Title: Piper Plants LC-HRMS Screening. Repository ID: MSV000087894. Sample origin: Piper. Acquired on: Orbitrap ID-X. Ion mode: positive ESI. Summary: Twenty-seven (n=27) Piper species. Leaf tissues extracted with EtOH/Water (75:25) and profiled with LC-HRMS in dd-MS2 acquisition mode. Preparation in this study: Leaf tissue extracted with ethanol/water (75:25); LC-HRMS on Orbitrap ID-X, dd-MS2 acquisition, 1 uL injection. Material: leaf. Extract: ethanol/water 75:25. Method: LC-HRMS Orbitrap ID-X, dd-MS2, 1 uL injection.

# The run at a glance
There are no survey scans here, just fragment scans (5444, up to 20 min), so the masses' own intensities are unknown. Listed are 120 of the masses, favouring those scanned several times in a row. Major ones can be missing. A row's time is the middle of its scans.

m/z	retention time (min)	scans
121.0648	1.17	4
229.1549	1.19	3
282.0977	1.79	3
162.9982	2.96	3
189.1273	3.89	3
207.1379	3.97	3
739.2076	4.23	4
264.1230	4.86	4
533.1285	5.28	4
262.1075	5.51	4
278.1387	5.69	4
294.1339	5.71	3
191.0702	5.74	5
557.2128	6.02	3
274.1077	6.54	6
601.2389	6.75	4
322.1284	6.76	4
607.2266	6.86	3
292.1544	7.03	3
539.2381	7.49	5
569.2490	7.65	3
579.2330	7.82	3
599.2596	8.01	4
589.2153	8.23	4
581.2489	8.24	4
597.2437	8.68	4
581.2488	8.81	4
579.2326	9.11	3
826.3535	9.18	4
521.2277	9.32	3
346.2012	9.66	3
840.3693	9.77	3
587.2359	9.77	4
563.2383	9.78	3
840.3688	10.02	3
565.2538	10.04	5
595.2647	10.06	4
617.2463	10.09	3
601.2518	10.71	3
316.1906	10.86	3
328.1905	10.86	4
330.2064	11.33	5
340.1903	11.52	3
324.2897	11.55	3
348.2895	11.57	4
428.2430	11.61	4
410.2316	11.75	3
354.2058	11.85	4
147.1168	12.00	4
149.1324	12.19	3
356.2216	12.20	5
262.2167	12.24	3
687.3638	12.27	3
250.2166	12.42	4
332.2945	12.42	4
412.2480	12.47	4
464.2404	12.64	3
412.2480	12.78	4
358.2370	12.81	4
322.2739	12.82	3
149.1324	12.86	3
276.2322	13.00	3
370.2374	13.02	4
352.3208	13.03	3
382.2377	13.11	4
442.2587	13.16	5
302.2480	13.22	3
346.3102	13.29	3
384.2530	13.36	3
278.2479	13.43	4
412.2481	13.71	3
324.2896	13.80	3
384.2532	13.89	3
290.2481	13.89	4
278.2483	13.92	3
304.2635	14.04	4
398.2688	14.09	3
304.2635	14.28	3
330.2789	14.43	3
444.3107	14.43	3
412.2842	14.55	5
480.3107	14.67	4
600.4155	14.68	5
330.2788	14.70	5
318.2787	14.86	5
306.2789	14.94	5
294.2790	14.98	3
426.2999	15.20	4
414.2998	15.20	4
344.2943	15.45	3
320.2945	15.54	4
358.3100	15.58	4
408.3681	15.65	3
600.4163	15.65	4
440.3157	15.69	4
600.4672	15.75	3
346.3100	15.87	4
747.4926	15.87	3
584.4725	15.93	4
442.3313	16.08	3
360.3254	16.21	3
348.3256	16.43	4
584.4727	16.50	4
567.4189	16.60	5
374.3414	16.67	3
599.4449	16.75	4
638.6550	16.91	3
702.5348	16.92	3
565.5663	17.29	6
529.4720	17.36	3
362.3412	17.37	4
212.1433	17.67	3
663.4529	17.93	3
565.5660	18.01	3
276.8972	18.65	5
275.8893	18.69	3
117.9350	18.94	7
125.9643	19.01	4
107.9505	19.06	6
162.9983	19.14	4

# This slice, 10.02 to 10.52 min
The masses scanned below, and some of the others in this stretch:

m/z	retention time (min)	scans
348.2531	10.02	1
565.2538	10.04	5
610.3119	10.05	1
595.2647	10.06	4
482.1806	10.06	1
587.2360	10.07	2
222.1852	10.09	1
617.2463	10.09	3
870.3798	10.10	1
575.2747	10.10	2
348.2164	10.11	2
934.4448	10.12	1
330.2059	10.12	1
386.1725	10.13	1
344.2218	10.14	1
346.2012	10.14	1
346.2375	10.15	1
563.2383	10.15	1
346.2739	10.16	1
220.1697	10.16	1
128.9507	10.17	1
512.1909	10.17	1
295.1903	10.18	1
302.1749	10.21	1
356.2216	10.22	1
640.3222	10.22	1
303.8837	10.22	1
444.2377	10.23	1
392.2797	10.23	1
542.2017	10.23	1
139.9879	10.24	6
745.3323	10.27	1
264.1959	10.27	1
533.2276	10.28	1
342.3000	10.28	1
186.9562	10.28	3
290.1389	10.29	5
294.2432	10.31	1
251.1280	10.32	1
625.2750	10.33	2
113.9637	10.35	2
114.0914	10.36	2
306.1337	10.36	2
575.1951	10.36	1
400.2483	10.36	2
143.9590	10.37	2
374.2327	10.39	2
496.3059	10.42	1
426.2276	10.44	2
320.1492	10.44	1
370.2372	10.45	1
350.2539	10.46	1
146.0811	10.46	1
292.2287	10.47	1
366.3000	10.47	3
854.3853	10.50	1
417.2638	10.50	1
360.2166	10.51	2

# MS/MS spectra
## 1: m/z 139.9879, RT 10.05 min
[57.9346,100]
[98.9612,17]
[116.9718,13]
Likely inorganic or metal-containing ion.

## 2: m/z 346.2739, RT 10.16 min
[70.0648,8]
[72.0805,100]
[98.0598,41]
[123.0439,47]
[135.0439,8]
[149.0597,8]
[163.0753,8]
Likely formula C22H35NO2 ([M+H]+, ion C22H36NO2+).
Fragment ions: 163.0753 C10H11O2+; 149.0597 C9H9O2+; 135.0439 C8H7O2+; 123.0439 C7H7O2+; 98.0598 C5H8NO+; 72.0805 C4H10N+; 70.0648 C4H8N+

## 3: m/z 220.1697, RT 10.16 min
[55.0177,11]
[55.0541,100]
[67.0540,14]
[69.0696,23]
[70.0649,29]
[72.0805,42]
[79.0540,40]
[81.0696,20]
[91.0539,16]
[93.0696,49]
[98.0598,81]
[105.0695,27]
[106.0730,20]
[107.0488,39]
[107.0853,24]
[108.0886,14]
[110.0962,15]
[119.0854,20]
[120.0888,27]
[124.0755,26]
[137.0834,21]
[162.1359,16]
Tentatively the lipid FA 10:3 amide of pyrrolidine (C14H21NO, [M+H]+).
Fragment ions: 137.0834 C8H11NO+•; 124.0755 C7H10NO+ (loss of C7H12); 119.0854 C9H11+; 110.0962 C7H12N+; 107.0853 C8H11+; 107.0488 C7H7O+; 105.0695 C8H9+; 98.0598 C5H8NO+; 93.0696 C7H9+; 91.0539 C7H7+; 81.0696 C6H9+; 79.0540 C6H7+; 72.0805 C4H10N+; 70.0649 C4H8N+; 69.0696 C5H9+; 67.0540 C5H7+; 55.0541 C4H7+; 55.0177 C3H3O+

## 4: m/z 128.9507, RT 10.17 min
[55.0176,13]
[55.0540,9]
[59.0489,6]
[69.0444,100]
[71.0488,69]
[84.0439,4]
Ion formula probably C2H3Cl2O2+. The call may need more than this one scan. Some main peaks are unassigned, so the spectrum may be mixed.

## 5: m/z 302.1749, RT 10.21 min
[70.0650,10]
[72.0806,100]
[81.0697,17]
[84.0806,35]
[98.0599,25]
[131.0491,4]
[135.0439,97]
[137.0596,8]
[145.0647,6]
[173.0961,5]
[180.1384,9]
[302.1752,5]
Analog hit: piperettine | O=C(CCCCC=Cc1ccc2c(c1)OCO2)N1CCCCC1 | [M+H]+ | delta -14.0157 | -CH2. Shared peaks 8, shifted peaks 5. That gives C18H23NO3 ([M+H]+). Most simply one CH2 fewer (demethylated form or lower homolog), position undetermined. The scaffold is a hypothesis.
Fragment ions: 302.1752 C18H24NO3+ precursor; 180.1384 C11H18NO+; 173.0961 C12H13O+; 145.0647 C10H9O+; 137.0596 C8H9O2+; 135.0439 C8H7O2+; 131.0491 C9H7O+; 98.0599 C5H8NO+; 84.0806 C5H10N+; 81.0697 C6H9+; 72.0806 C4H10N+; 70.0650 C4H8N+

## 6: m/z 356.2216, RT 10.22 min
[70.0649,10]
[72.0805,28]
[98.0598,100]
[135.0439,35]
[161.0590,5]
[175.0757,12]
The ion is C22H30NO3+. Class: Benzodioxoles.
Fragment ions: 175.0757 C11H11O2+; 161.0590 C10H9O2+; 135.0439 C8H7O2+; 98.0598 C5H8NO+; 72.0805 C4H10N+; 70.0649 C4H8N+

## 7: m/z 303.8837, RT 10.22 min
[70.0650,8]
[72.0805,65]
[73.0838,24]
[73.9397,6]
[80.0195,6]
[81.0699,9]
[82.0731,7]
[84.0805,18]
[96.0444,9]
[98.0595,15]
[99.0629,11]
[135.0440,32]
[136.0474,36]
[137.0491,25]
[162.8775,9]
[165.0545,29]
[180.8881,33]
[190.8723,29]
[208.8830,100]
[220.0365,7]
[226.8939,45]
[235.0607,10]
Likely inorganic or metal-containing ion. This scan alone may not settle the call.

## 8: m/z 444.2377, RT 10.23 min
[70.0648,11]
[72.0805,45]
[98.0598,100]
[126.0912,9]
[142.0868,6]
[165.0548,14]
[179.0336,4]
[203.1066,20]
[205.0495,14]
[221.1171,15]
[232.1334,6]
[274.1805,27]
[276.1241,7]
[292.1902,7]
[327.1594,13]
Ion formula probably C25H34NO6+.
Fragment ions: 327.1594 C20H23O4+; 292.1902 C17H26NO3+; 274.1805 C17H24NO2+; 232.1334 C14H18NO2+; 221.1171 C13H17O3+; 205.0495 C11H9O4+; 203.1066 C13H15O2+; 179.0336 C9H7O4+; 165.0548 C9H9O3+; 142.0868 C7H12NO2+; 126.0912 C7H12NO+; 98.0598 C5H8NO+; 72.0805 C4H10N+; 70.0648 C4H8N+

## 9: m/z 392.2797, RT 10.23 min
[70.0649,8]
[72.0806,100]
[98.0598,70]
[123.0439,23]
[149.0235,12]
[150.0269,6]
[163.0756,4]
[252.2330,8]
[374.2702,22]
Ion formula probably C23H38NO4+.
Fragment ions: 163.0756 C10H11O2+; 149.0235 C8H5O3+; 123.0439 C7H7O2+; 98.0598 C5H8NO+; 72.0806 C4H10N+; 70.0649 C4H8N+

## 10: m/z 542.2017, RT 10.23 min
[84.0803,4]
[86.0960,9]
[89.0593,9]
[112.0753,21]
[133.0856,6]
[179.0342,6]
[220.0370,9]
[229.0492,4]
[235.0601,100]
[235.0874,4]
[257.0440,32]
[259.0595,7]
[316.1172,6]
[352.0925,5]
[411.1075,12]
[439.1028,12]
Tentative formulas, best first: C28H32NO10+ 0.86. If C28H32NO10+: fragments: 439.1028 C23H19O9+, 411.1075 C22H19O8+, 316.1172 C17H18NO5+, 259.0595 C14H11O5+, 257.0440 C14H9O5+, 235.0601 C12H11O5+, 229.0492 C13H9O4+, 179.0342 C9H7O4+, 133.0856 C6H13O3+, 112.0753 C6H10NO+, 89.0593 C4H9O2+, 86.0960 C5H12N+, 84.0803 C5H10N+.

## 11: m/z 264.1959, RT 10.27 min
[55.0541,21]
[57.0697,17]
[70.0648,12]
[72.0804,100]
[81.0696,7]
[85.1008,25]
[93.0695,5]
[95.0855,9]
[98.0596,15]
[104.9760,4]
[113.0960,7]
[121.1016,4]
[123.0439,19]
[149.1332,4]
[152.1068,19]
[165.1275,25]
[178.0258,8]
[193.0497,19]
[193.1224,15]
Tentatively the lipid FA 12:3;O amide of pyrrolidine (C16H25NO2, [M+H]+).
Fragment ions: 193.1224 C12H17O2+ (loss of C4H9N); 165.1275 C11H17O+ (loss of C5H9NO); 152.1068 C9H14NO+; 123.0439 C7H7O2+; 121.1016 C9H13+; 113.0960 C7H13O+; 98.0596 C5H8NO+; 95.0855 C7H11+; 93.0695 C7H9+; 85.1008 C6H13+; 81.0696 C6H9+; 72.0804 C4H10N+; 70.0648 C4H8N+; 57.0697 C4H9+; 55.0541 C4H7+

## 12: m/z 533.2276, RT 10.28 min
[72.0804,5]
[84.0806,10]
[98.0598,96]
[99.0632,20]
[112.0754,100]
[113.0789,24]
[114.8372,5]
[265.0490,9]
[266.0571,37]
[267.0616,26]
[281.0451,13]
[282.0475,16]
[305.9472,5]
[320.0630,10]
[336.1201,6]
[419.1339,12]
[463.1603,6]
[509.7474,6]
Fragments with one fitting formula: 112.0754 C6H10NO+, 98.0598 C5H8NO+, 84.0806 C5H10N+. Tentative formulas, best first: C30H33N2O7+ 0.13.

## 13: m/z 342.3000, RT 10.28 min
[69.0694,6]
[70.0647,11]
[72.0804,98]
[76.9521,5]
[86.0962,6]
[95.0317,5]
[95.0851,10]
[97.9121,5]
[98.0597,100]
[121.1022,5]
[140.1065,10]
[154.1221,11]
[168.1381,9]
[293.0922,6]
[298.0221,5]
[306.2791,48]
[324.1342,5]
Likely formula C20H39NO3 ([M+H]+, ion C20H40NO3+).
Fragment ions: 306.2791 C20H36NO+ (loss of 2 H2O); 168.1381 C10H18NO+; 154.1221 C9H16NO+; 140.1065 C8H14NO+; 98.0597 C5H8NO+; 95.0851 C7H11+; 86.0962 C5H12N+; 72.0804 C4H10N+; 70.0647 C4H8N+; 69.0694 C5H9+

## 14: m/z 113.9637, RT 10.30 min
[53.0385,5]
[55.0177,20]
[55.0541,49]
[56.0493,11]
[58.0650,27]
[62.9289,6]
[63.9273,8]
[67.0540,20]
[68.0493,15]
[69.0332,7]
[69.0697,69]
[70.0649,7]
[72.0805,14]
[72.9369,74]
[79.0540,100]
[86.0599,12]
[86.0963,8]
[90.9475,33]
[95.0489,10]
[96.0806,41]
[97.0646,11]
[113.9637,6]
No annotation.

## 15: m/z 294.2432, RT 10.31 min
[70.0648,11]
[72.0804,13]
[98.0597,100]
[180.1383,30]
The ion is C18H32NO2+.
Fragment ions: 180.1383 C11H18NO+; 98.0597 C5H8NO+; 72.0804 C4H10N+; 70.0648 C4H8N+

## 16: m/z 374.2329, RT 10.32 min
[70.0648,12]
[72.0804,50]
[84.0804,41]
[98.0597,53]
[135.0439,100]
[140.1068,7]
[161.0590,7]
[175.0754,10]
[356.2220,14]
Likely formula C22H31NO4 ([M+H]+, ion C22H32NO4+). Class: Benzodioxoles.
Fragment ions: 356.2220 C22H30NO3+ (loss of H2O); 175.0754 C11H11O2+; 161.0590 C10H9O2+; 140.1068 C8H14NO+; 135.0439 C8H7O2+; 98.0597 C5H8NO+; 84.0804 C5H10N+; 72.0804 C4H10N+; 70.0648 C4H8N+
Ranked candidates for C22H31NO4 [M+H]+: 0.16 O=C(CC(O)CCCCCCC=Cc1ccc2c(c1)OCO2)N1CCCC1 (in silico); 0.84 none of these

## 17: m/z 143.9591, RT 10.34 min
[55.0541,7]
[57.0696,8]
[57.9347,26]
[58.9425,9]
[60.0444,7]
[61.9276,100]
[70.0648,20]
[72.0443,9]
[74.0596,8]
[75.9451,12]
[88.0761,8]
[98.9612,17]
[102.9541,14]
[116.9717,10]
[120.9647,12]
Likely inorganic or metal-containing ion.

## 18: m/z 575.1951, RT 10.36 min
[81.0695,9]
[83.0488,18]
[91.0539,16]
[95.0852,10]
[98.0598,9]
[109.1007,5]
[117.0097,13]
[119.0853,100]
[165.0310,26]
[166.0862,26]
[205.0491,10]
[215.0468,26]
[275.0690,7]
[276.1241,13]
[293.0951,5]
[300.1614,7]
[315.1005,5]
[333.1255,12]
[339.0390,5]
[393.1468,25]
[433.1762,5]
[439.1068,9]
Fragments with one fitting formula: 166.0862 C9H12NO2+, 119.0853 C9H11+, 109.1007 C8H13+, 98.0598 C5H8NO+, 95.0852 C7H11+, 91.0539 C7H7+, 83.0488 C5H7O+, 81.0695 C6H9+. Possible markers: 91.0539 (benzyl or tropylium).

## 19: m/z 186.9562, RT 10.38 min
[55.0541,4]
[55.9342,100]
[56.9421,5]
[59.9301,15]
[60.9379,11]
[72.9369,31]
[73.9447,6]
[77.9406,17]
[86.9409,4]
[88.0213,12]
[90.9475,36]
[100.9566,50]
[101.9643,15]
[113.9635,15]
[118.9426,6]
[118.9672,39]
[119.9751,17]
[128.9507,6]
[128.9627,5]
Likely inorganic or metal-containing ion.

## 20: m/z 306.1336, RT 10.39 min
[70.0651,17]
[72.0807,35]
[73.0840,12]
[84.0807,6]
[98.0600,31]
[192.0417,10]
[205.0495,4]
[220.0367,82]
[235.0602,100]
[M+H]+ of C16H19NO5; a weak lead is COc1c(C=CC(=O)N2CCCC2)cc2c(c1OC)OCO2 or something close to it.
Fragment ions: 235.0602 C12H11O5+ (loss of C4H9N); 220.0367 C11H8O5+•; 205.0495 C11H9O4+; 192.0417 C10H8O4+•; 98.0600 C5H8NO+; 84.0807 C5H10N+; 72.0807 C4H10N+; 70.0651 C4H8N+
Ranked candidates for C16H19NO5 [M+H]+: 0.28 COc1c(C=CC(=O)N2CCCC2)cc2c(c1OC)OCO2; 0.28 COc1cc(C=CC(=O)N2CCCC2)c(OC)c2c1OCO2; 0.44 none of these

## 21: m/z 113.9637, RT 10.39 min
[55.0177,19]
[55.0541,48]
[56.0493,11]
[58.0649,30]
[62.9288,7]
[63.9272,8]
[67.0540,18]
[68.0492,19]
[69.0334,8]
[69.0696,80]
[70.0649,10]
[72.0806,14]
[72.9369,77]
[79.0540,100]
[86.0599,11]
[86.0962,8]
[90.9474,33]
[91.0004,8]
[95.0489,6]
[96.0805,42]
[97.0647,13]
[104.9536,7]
Not annotated.

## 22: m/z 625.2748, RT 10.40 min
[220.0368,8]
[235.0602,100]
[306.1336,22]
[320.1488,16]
Tentative formulas, best first: C33H41N2O10+ 0.15.

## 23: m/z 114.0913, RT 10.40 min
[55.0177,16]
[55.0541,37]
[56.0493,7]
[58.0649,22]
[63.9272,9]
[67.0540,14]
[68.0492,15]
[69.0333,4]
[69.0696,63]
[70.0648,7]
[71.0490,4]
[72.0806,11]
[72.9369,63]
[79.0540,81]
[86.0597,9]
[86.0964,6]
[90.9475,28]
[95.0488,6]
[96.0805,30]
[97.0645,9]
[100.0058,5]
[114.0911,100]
Likely formula C6H11NO ([M+H]+, ion C6H12NO+).
Fragment ions: 114.0911 C6H12NO+ precursor; 97.0645 C6H9O+ (loss of NH3); 96.0805 C6H10N+ (loss of H2O); 86.0964 C5H12N+ (loss of CO); 86.0597 C4H8NO+ (loss of C2H4); 79.0540 C6H7+ (loss of H2O + NH3); 72.0806 C4H10N+ (loss of C2H2O); 71.0490 C4H7O+ (loss of C2H5N); 70.0648 C4H8N+ (loss of C2H4O); 69.0696 C5H9+ (loss of CH3NO); 69.0333 C4H5O+ (loss of C2H7N); 68.0492 C4H6N+ (loss of C2H6O); 67.0540 C5H7+ (loss of CH5NO); 58.0649 C3H8N+ (loss of C3H4O); 56.0493 C3H6N+ (loss of C3H6O); 55.0541 C4H7+ (loss of C2H5NO); 55.0177 C3H3O+ (loss of C3H9N)
Ranked candidates: 0.12 Caprolactam, OC1=NCCCCC1 as [M+H]+; 0.04 Aminocaproic acid, NCCCCCC(=O)O as [M+H-H2O]+; 0.04 Leucine, CC(C)CC(N)C(=O)O as [M+H-H2O]+; 0.03 3-iminohexan-2-one, CCCC(=N)C(C)=O as [M+H]+; 0.77 none of these

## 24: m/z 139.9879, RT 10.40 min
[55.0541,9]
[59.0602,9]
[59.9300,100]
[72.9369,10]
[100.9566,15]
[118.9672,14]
Likely inorganic or metal-containing ion.

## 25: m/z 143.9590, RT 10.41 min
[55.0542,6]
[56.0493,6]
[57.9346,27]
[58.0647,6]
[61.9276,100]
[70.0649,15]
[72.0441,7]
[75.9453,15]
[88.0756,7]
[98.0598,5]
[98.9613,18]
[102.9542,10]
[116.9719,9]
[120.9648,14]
Likely inorganic or metal-containing ion.

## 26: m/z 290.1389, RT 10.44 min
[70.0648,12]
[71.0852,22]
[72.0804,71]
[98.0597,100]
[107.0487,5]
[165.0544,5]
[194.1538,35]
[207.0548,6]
Likely formula C16H19NO4 ([M+H]+, ion C16H20NO4+).
Fragment ions: 165.0544 C9H9O3+; 107.0487 C7H7O+; 98.0597 C5H8NO+; 72.0804 C4H10N+; 71.0852 C5H11+; 70.0648 C4H8N+

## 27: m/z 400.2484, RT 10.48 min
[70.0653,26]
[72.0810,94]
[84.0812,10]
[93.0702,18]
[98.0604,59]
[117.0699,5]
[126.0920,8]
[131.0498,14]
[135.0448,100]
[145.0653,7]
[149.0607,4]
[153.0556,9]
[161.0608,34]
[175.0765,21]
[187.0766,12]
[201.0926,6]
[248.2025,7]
Fragments with one fitting formula: 98.0604 C5H8NO+, 93.0702 C7H9+, 84.0812 C5H10N+, 72.0810 C4H10N+, 70.0653 C4H8N+. Possible markers: 70.0653 (proline immonium).

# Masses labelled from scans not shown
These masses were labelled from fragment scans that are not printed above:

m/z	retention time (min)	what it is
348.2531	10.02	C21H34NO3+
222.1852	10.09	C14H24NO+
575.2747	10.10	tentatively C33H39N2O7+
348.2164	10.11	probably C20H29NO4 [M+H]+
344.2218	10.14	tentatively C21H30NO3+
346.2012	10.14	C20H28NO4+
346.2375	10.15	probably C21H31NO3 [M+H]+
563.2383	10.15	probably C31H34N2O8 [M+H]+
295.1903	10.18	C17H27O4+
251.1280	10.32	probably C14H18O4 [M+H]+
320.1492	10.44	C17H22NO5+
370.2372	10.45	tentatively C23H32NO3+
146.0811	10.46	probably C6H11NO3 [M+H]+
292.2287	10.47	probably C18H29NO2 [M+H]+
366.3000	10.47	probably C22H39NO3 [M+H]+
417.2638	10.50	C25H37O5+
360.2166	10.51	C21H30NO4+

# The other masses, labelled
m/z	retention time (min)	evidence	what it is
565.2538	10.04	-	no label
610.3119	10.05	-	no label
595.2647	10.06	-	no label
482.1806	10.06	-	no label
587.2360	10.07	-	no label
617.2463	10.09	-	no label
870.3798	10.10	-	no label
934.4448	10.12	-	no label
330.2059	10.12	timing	probably [M+H-H2O]+ of the molecule that gives 348.2164 (C20H29NO4)
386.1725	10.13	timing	probably [M+K]+ of the molecule that gives 348.2164 (C20H29NO4)
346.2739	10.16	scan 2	probably C22H35NO2 [M+H]+
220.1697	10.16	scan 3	tentatively FA 10:3 amide of pyrrolidine, C14H21NO [M+H]+
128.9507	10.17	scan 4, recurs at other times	tentatively C2H3Cl2O2+ (the spectrum may be mixed) (perhaps background, or a peak's tail)
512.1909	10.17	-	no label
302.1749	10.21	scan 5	probably C18H23NO3 [M+H]+
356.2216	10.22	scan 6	C22H30NO3+
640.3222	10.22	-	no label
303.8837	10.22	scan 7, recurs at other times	probably an inorganic or metal-containing ion (perhaps background, or a peak's tail)
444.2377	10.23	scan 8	tentatively C25H34NO6+
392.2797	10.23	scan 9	tentatively C23H38NO4+
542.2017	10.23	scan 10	no label
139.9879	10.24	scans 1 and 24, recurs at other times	probably an inorganic or metal-containing ion (perhaps background, or a peak's tail)
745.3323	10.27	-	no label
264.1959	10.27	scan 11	tentatively FA 12:3;O amide of pyrrolidine, C16H25NO2 [M+H]+
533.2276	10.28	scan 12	no label
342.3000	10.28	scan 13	probably C20H39NO3 [M+H]+
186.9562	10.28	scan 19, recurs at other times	probably an inorganic or metal-containing ion (perhaps background, or a peak's tail)
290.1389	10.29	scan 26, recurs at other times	probably C16H19NO4 [M+H]+ (perhaps background, or a peak's tail)
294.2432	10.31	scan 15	C18H32NO2+
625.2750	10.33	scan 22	no label
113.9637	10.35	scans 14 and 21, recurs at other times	no label (perhaps background, or a peak's tail)
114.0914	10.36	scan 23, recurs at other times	probably C6H11NO [M+H]+ (perhaps background, or a peak's tail)
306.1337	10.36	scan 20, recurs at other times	tentatively COc1c(C=CC(=O)N2CCCC2)cc2c(c1OC)OCO2 or an isomer, C16H19NO5 [M+H]+ (perhaps background, or a peak's tail)
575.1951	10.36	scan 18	no label
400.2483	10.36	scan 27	no label
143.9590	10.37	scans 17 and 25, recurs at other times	probably an inorganic or metal-containing ion (perhaps background, or a peak's tail)
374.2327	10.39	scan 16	probably C22H31NO4 [M+H]+
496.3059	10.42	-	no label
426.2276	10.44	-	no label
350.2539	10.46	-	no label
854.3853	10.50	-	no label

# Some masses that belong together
- At 10.11 min, 3 masses probably come from one molecule, C20H29NO4: 348.2164 [M+H]+, 386.1725 [M+K]+ and 330.2059 [M+H-H2O]+.